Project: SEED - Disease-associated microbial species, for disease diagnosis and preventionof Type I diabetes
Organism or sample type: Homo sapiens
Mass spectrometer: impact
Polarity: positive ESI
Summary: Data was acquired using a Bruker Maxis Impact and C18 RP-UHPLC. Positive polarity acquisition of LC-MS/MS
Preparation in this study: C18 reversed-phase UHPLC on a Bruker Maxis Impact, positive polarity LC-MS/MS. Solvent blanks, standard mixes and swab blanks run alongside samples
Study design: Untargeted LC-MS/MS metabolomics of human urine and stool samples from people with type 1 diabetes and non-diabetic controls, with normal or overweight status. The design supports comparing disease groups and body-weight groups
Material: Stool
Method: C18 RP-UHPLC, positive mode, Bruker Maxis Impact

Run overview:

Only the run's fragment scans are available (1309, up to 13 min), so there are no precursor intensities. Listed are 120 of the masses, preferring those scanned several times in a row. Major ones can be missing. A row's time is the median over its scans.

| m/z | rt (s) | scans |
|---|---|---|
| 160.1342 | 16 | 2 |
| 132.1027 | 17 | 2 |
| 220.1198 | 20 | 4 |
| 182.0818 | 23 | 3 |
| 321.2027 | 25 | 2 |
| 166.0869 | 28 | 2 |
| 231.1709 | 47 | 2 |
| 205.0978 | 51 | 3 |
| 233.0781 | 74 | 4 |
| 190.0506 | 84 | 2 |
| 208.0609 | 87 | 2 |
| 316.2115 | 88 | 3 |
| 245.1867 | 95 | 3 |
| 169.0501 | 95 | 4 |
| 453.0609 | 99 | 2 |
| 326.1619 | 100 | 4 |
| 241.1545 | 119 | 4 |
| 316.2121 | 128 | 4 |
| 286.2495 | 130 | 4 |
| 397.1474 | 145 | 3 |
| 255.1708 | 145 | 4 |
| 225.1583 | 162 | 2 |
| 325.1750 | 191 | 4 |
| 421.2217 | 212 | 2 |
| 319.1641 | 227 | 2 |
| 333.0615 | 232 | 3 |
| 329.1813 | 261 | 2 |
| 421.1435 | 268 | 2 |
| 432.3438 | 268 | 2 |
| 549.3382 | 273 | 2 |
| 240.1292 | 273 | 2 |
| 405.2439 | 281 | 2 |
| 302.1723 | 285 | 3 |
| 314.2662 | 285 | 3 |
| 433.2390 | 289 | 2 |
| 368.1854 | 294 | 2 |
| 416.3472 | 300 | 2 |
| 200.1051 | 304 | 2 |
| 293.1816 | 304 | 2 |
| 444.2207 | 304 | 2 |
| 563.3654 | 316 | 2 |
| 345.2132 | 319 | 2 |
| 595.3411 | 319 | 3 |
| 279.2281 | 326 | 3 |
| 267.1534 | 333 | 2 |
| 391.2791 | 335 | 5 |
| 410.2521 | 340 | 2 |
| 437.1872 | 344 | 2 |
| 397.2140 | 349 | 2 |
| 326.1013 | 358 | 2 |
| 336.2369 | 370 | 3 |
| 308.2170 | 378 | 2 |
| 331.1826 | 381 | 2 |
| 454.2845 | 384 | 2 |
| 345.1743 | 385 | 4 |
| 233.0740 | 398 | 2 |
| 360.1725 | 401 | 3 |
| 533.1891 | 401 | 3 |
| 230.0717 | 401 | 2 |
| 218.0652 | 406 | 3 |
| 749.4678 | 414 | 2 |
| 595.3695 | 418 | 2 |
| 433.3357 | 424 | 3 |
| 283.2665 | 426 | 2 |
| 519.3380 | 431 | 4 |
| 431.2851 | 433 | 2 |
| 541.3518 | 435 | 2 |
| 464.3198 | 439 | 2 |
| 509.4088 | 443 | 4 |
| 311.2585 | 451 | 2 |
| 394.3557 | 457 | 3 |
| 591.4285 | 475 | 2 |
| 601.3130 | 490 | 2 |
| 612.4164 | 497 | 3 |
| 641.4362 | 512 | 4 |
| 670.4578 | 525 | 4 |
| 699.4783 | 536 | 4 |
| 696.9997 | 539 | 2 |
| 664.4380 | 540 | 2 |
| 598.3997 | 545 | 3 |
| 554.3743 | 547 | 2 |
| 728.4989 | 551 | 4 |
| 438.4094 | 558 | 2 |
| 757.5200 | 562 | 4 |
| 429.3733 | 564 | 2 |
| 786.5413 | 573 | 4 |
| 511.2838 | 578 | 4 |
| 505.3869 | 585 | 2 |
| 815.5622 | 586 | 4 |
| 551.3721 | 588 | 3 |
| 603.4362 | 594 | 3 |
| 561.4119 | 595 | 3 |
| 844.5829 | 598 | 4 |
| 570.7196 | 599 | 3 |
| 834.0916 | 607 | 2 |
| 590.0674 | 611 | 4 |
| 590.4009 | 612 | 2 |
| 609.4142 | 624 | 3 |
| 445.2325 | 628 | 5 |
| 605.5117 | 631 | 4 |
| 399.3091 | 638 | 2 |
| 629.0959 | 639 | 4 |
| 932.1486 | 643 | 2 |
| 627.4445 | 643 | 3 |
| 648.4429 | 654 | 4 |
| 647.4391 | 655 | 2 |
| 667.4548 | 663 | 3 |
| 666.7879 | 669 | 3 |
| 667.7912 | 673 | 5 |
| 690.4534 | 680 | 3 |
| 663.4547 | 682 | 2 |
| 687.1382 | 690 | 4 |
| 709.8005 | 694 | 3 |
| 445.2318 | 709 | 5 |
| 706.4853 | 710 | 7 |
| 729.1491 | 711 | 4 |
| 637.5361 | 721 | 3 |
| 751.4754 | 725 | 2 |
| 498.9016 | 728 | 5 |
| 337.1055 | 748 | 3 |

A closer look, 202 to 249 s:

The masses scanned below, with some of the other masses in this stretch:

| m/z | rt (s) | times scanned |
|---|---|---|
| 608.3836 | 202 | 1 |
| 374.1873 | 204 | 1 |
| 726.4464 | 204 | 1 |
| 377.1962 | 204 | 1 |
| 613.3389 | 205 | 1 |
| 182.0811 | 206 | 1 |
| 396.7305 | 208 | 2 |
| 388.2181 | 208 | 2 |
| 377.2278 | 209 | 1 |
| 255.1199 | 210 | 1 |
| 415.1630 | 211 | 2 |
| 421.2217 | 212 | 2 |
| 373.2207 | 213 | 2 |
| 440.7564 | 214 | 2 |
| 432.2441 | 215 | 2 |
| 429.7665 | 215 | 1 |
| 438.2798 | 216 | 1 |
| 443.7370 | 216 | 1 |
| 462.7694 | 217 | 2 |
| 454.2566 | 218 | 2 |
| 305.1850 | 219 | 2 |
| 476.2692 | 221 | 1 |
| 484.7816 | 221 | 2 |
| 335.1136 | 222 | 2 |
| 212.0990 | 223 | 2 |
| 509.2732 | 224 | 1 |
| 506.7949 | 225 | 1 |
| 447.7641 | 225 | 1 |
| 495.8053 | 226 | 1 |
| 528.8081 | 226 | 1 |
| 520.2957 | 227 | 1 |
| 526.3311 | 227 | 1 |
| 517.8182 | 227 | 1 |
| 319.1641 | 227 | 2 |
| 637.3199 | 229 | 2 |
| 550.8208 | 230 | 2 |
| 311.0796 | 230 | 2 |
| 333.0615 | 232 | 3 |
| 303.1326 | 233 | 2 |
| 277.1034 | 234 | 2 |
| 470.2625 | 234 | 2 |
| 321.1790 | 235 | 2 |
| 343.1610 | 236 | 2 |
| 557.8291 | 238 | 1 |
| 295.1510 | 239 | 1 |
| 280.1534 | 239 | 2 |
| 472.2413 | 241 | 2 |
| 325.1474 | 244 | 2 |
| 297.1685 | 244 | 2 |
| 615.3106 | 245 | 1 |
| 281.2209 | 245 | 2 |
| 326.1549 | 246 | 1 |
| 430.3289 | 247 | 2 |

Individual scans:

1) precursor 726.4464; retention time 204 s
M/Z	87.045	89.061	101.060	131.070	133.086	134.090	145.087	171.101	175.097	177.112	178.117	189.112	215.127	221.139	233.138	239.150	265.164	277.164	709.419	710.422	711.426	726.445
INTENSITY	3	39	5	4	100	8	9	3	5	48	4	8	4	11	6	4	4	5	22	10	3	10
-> Ion C31H68NO17+, likely [M+NH4]+ of C31H64O17; structure open.
Peak formulas, by exact mass:
89.061 = C4H9O2+
101.060 = C5H9O2+
133.086 = C6H13O3+
145.087 = C7H13O3+
175.097 = C8H15O4+
177.112 = C8H17O4+
189.112 = C9H17O4+
221.139 = C10H21O5+
233.138 = C11H21O5+
277.164 = C13H25O6+
709.419 = C31H65O17+
726.445 = C31H68NO17+ (precursor)
Chance of each structure for C31H64O17 [M+NH4]+:
10% OCCOCCOCCOCCOCCOCCOCCOCC(O)COCCOCCOCCOCCOCCOCCOCCO (in silico)
90% something else

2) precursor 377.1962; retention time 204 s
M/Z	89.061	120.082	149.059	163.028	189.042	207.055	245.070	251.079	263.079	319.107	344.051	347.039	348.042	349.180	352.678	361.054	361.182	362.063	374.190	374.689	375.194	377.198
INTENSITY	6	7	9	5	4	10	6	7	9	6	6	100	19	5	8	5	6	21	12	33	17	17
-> Ion formula probably C19H30NaO6+. This ion alone may not settle the call. Some main peaks are unassigned, so the spectrum may be mixed.

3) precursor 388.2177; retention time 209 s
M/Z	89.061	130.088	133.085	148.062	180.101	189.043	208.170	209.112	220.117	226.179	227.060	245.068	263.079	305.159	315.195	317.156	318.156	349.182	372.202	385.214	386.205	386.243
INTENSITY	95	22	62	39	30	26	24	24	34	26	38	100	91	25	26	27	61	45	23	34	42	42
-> By mass alone: 89.061 C4H9O2+. Commonly read as 89.061 (polyethylene glycol unit), though other structures fit. No confident formula. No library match.

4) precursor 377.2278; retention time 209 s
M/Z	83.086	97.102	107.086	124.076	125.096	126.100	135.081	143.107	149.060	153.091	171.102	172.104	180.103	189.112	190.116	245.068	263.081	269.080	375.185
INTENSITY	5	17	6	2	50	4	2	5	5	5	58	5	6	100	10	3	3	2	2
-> Ion formula probably C17H33N2O7+. The call may need more than this one scan.
Peak formulas, by exact mass:
83.086 = C6H11+
97.102 = C7H13+
107.086 = C8H11+
125.096 = C8H13O+
143.107 = C8H15O2+
149.060 = C9H9O2+
153.091 = C9H13O2+
171.102 = C9H15O3+
180.103 = C10H14NO2+
189.112 = C9H17O4+

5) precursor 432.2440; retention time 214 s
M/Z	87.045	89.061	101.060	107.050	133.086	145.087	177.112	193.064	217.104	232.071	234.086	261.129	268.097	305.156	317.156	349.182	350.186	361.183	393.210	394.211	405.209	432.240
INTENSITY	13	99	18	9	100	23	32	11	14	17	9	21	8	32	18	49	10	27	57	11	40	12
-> By mass alone: 89.061 C4H9O2+, 87.045 C4H7O2+. Commonly read as 89.061 (polyethylene glycol unit), though other structures fit. No confident formula. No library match.

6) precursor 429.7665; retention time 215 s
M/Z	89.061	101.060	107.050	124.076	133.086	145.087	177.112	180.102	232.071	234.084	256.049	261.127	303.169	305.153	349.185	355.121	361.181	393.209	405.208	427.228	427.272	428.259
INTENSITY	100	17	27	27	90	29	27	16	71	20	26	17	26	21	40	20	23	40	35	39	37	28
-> By mass alone: 89.061 C4H9O2+. Commonly read as 89.061 (polyethylene glycol unit), though other structures fit. No confident formula. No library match.

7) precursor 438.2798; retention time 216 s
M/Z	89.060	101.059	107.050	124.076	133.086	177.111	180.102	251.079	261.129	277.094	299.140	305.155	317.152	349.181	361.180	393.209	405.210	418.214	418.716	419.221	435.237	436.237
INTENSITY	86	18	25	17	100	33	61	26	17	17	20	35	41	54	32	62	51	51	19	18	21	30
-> By mass alone: 89.060 C4H9O2+. Commonly read as 89.060 (polyethylene glycol unit), though other structures fit. No confident formula. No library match.

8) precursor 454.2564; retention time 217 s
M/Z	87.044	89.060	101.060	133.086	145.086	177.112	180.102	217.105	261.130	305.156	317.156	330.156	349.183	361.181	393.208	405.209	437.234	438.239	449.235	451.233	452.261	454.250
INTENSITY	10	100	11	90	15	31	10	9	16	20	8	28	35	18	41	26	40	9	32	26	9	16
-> By mass alone: 89.060 C4H9O2+, 87.044 C4H7O2+. Commonly read as 89.060 (polyethylene glycol unit), though other structures fit. No confident formula. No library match.

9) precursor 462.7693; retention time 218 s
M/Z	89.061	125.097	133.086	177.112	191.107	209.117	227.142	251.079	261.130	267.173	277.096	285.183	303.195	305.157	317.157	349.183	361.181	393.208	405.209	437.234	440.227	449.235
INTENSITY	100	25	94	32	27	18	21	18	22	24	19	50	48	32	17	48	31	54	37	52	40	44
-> By mass alone: 89.061 C4H9O2+. Commonly read as 89.061 (polyethylene glycol unit), though other structures fit. No confident formula. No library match.

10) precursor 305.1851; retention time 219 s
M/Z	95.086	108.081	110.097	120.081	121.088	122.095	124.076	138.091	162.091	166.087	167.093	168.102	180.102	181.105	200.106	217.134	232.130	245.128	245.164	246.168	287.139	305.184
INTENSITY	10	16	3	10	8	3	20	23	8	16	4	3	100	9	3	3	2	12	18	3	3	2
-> Composition C17H25N2O3+; not identified further.
Peak formulas, by exact mass:
95.086 = C7H11+
108.081 = C7H10N+
120.081 = C8H10N+
124.076 = C7H10NO+
138.091 = C8H12NO+
162.091 = C10H12NO+
166.087 = C9H12NO2+
180.102 = C10H14NO2+
245.128 = C14H17N2O2+
245.164 = C15H21N2O+
305.184 = C17H25N2O3+ (precursor)

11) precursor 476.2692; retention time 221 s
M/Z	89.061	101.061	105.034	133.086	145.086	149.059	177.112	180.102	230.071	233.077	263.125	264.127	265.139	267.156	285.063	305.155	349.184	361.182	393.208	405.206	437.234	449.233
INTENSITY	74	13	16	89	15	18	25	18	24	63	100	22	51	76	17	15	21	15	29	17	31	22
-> By mass alone: 101.061 C5H9O2+, 89.061 C4H9O2+. Commonly read as 89.061 (polyethylene glycol unit), though other structures fit. No confident formula. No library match.

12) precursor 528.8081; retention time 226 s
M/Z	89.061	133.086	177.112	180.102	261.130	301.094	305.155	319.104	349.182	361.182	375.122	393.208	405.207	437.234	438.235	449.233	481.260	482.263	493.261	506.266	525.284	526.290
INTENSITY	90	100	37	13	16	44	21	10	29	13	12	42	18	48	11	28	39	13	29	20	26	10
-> By mass alone: 89.061 C4H9O2+. Commonly read as 89.061 (polyethylene glycol unit), though other structures fit. No confident formula. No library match.

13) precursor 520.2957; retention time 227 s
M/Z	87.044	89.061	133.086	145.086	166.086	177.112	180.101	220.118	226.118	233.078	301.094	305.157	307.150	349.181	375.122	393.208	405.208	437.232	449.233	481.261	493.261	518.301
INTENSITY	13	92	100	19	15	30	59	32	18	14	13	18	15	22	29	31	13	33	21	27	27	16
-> By mass alone: 89.061 C4H9O2+, 87.044 C4H7O2+. Commonly read as 89.061 (polyethylene glycol unit), though other structures fit. No confident formula. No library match.

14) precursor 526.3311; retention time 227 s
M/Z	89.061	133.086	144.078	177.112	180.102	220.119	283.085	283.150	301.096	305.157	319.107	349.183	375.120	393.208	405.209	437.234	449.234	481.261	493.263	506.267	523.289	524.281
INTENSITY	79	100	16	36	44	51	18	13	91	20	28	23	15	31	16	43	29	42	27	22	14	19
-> By mass alone: 89.061 C4H9O2+. Commonly read as 89.061 (polyethylene glycol unit), though other structures fit. No confident formula. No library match.

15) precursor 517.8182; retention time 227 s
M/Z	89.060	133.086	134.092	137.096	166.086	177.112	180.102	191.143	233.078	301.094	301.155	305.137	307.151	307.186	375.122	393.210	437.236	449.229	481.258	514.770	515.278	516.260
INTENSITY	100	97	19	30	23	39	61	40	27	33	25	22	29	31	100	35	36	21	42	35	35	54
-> By mass alone: 89.060 C4H9O2+. Commonly read as 89.060 (polyethylene glycol unit), though other structures fit. No confident formula. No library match.

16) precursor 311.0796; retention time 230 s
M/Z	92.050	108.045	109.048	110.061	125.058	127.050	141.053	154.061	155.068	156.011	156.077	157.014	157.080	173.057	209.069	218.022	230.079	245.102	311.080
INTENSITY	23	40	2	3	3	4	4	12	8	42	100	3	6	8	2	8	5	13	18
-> Composition C12H15N4O4S+; not identified further.
Peak formulas, by exact mass:
92.050 = C6H6N+
108.045 = C6H6NO+
127.050 = C5H7N2O2+
154.061 = C6H8N3O2+
156.011 = C6H6NO2S+
156.077 = C6H10N3O2+
173.057 = C6H9N2O4+
245.102 = C12H13N4O2+
311.080 = C12H15N4O4S+ (precursor)

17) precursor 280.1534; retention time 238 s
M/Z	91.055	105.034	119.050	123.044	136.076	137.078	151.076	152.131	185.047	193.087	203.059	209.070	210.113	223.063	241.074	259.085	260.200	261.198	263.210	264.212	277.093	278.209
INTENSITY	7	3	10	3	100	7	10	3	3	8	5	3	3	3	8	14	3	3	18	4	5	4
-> Composition C15H22NO4+; not identified further. Class: Carboxylic acids and derivatives.
Peak formulas, by exact mass:
91.055 = C7H7+
119.050 = C8H7O+
136.076 = C8H10NO+
151.076 = C9H11O2+
193.087 = C11H13O3+

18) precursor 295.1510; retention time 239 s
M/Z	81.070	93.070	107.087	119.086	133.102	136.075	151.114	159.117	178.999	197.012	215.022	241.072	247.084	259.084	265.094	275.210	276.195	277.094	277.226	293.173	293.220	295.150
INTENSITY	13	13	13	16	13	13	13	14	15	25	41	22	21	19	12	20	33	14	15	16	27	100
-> By mass alone: 151.114 C10H15O+, 107.087 C8H11+. No confident formula. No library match.

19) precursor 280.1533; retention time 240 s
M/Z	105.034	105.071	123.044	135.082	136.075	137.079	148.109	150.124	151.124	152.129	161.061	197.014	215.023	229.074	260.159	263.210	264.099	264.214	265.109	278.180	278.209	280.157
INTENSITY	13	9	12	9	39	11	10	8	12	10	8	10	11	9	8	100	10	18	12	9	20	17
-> Composition C15H22NO4+; not identified further. A better scan would help confirm this. Some main peaks are unassigned, so the spectrum may be mixed.

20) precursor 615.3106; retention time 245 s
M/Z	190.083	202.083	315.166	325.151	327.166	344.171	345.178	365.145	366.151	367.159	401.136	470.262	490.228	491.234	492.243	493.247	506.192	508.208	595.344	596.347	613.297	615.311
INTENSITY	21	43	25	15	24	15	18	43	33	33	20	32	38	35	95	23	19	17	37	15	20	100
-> [M+Na]+ of C33H44N4O6; best candidate, uncertain: Urobilinogen, CCC1=C(C)C(Cc2[nH]c(Cc3[nH]c(CC4NC(=O)C(C)=C4CC)c(C)c3CCC(=O)O)c(CCC(=O)O)c2C)NC1=O.
Chance of each structure for C33H44N4O6 [M+Na]+:
57% Urobilinogen, CCC1=C(C)C(Cc2[nH]c(Cc3[nH]c(CC4NC(=O)C(C)=C4CC)c(C)c3CCC(=O)O)c(CCC(=O)O)c2C)NC1=O
5% CCC1=C(C)C(Cc2[nH]c(Cc3[nH]c(CC4NC(=O)C(CC)=C4C)c(C)c3CCC(=O)O)c(CCC(=O)O)c2C)NC1=O
38% something else

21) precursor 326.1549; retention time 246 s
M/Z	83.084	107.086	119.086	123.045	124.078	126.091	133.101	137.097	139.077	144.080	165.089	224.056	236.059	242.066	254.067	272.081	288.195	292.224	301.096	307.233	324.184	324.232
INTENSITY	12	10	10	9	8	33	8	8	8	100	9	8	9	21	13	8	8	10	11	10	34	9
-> By mass alone: 83.084 C6H11+. No confident formula. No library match.

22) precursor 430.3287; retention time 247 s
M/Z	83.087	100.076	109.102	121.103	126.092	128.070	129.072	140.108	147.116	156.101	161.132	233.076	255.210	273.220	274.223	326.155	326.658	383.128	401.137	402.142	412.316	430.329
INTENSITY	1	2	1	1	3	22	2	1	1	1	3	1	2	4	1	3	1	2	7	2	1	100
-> Ion C27H44NO3+, likely [M+H]+ of C27H43NO3; structure open. A better scan would help confirm this.
Peak formulas, by exact mass:
83.087 = C6H11+
100.076 = C5H10NO+
109.102 = C8H13+
121.103 = C9H13+
126.092 = C7H12NO+
128.070 = C6H10NO2+
140.108 = C8H14NO+
147.116 = C11H15+
156.101 = C8H14NO2+
161.132 = C12H17+
255.210 = C19H27+
273.220 = C19H29O+
430.329 = C27H44NO3+ (precursor)

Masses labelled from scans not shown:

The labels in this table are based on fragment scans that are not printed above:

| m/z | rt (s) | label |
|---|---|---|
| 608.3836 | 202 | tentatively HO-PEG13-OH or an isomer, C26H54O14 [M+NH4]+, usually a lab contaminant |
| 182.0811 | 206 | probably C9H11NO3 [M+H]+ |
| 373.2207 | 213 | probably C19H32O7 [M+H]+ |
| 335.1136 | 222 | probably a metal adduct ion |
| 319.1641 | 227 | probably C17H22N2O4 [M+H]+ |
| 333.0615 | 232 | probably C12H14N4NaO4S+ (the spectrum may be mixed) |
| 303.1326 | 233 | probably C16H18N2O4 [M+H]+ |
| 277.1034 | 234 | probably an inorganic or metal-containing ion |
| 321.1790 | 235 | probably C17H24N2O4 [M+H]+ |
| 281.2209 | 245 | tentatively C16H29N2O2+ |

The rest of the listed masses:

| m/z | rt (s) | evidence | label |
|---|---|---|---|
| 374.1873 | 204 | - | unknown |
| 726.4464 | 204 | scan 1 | probably C31H64O17 [M+NH4]+ |
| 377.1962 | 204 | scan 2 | tentatively C19H30NaO6+ (the spectrum may be mixed) |
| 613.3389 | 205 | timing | probably [M+Na]+ of the molecule that gives 608.3836 (tentatively HO-PEG13-OH or an isomer), usually a lab contaminant |
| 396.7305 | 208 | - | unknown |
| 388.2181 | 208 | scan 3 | unknown |
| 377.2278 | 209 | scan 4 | tentatively C17H33N2O7+ |
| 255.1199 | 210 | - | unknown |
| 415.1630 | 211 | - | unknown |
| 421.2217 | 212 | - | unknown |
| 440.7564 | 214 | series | likely a PEG-type polymer or detergent, one of a series with steps of C2H4O |
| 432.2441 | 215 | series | likely a PEG-type polymer or detergent, one of a series with steps of C2H4O |
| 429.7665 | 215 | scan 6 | unknown |
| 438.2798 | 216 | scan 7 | unknown |
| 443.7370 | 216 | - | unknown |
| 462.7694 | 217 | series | likely a PEG-type polymer or detergent, one of a series with steps of C2H4O |
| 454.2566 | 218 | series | likely a PEG-type polymer or detergent, one of a series with steps of C2H4O |
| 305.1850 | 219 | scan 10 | C17H25N2O3+ |
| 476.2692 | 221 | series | likely a PEG-type polymer or detergent, one of a series with steps of C2H4O |
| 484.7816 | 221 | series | likely a PEG-type polymer or detergent, one of a series with steps of C2H4O |
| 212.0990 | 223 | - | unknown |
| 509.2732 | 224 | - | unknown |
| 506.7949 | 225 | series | likely a PEG-type polymer or detergent, one of a series with steps of C2H4O |
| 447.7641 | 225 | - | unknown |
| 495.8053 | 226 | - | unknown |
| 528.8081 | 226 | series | likely a PEG-type polymer or detergent, one of a series with steps of C2H4O |
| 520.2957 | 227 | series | likely a PEG-type polymer or detergent, one of a series with steps of C2H4O |
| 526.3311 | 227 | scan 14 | unknown |
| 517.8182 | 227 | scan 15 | unknown |
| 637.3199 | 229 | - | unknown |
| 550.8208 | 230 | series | likely a PEG-type polymer or detergent, one of a series with steps of C2H4O |
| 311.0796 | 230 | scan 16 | C12H15N4O4S+ |
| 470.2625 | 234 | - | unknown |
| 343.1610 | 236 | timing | probably [M+Na]+ of the molecule that gives 321.1790 (C17H24N2O4) |
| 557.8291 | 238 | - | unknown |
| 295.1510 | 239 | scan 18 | unknown |
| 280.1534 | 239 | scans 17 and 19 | C15H22NO4+ |
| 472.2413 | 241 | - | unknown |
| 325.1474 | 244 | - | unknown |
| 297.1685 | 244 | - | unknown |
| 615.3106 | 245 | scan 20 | tentatively Urobilinogen, C33H44N4O6 [M+Na]+ |
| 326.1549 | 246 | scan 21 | unknown |
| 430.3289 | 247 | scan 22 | probably C27H43NO3 [M+H]+ |

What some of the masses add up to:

- At 202 s, 2 masses probably come from one molecule, tentatively HO-PEG13-OH or an isomer (C26H54O14), usually a lab contaminant: 608.3836 [M+NH4]+ and 613.3389 [M+Na]+.
- At 235 s, 2 masses probably come from one molecule, C17H24N2O4: 321.1790 [M+H]+ and 343.1610 [M+Na]+.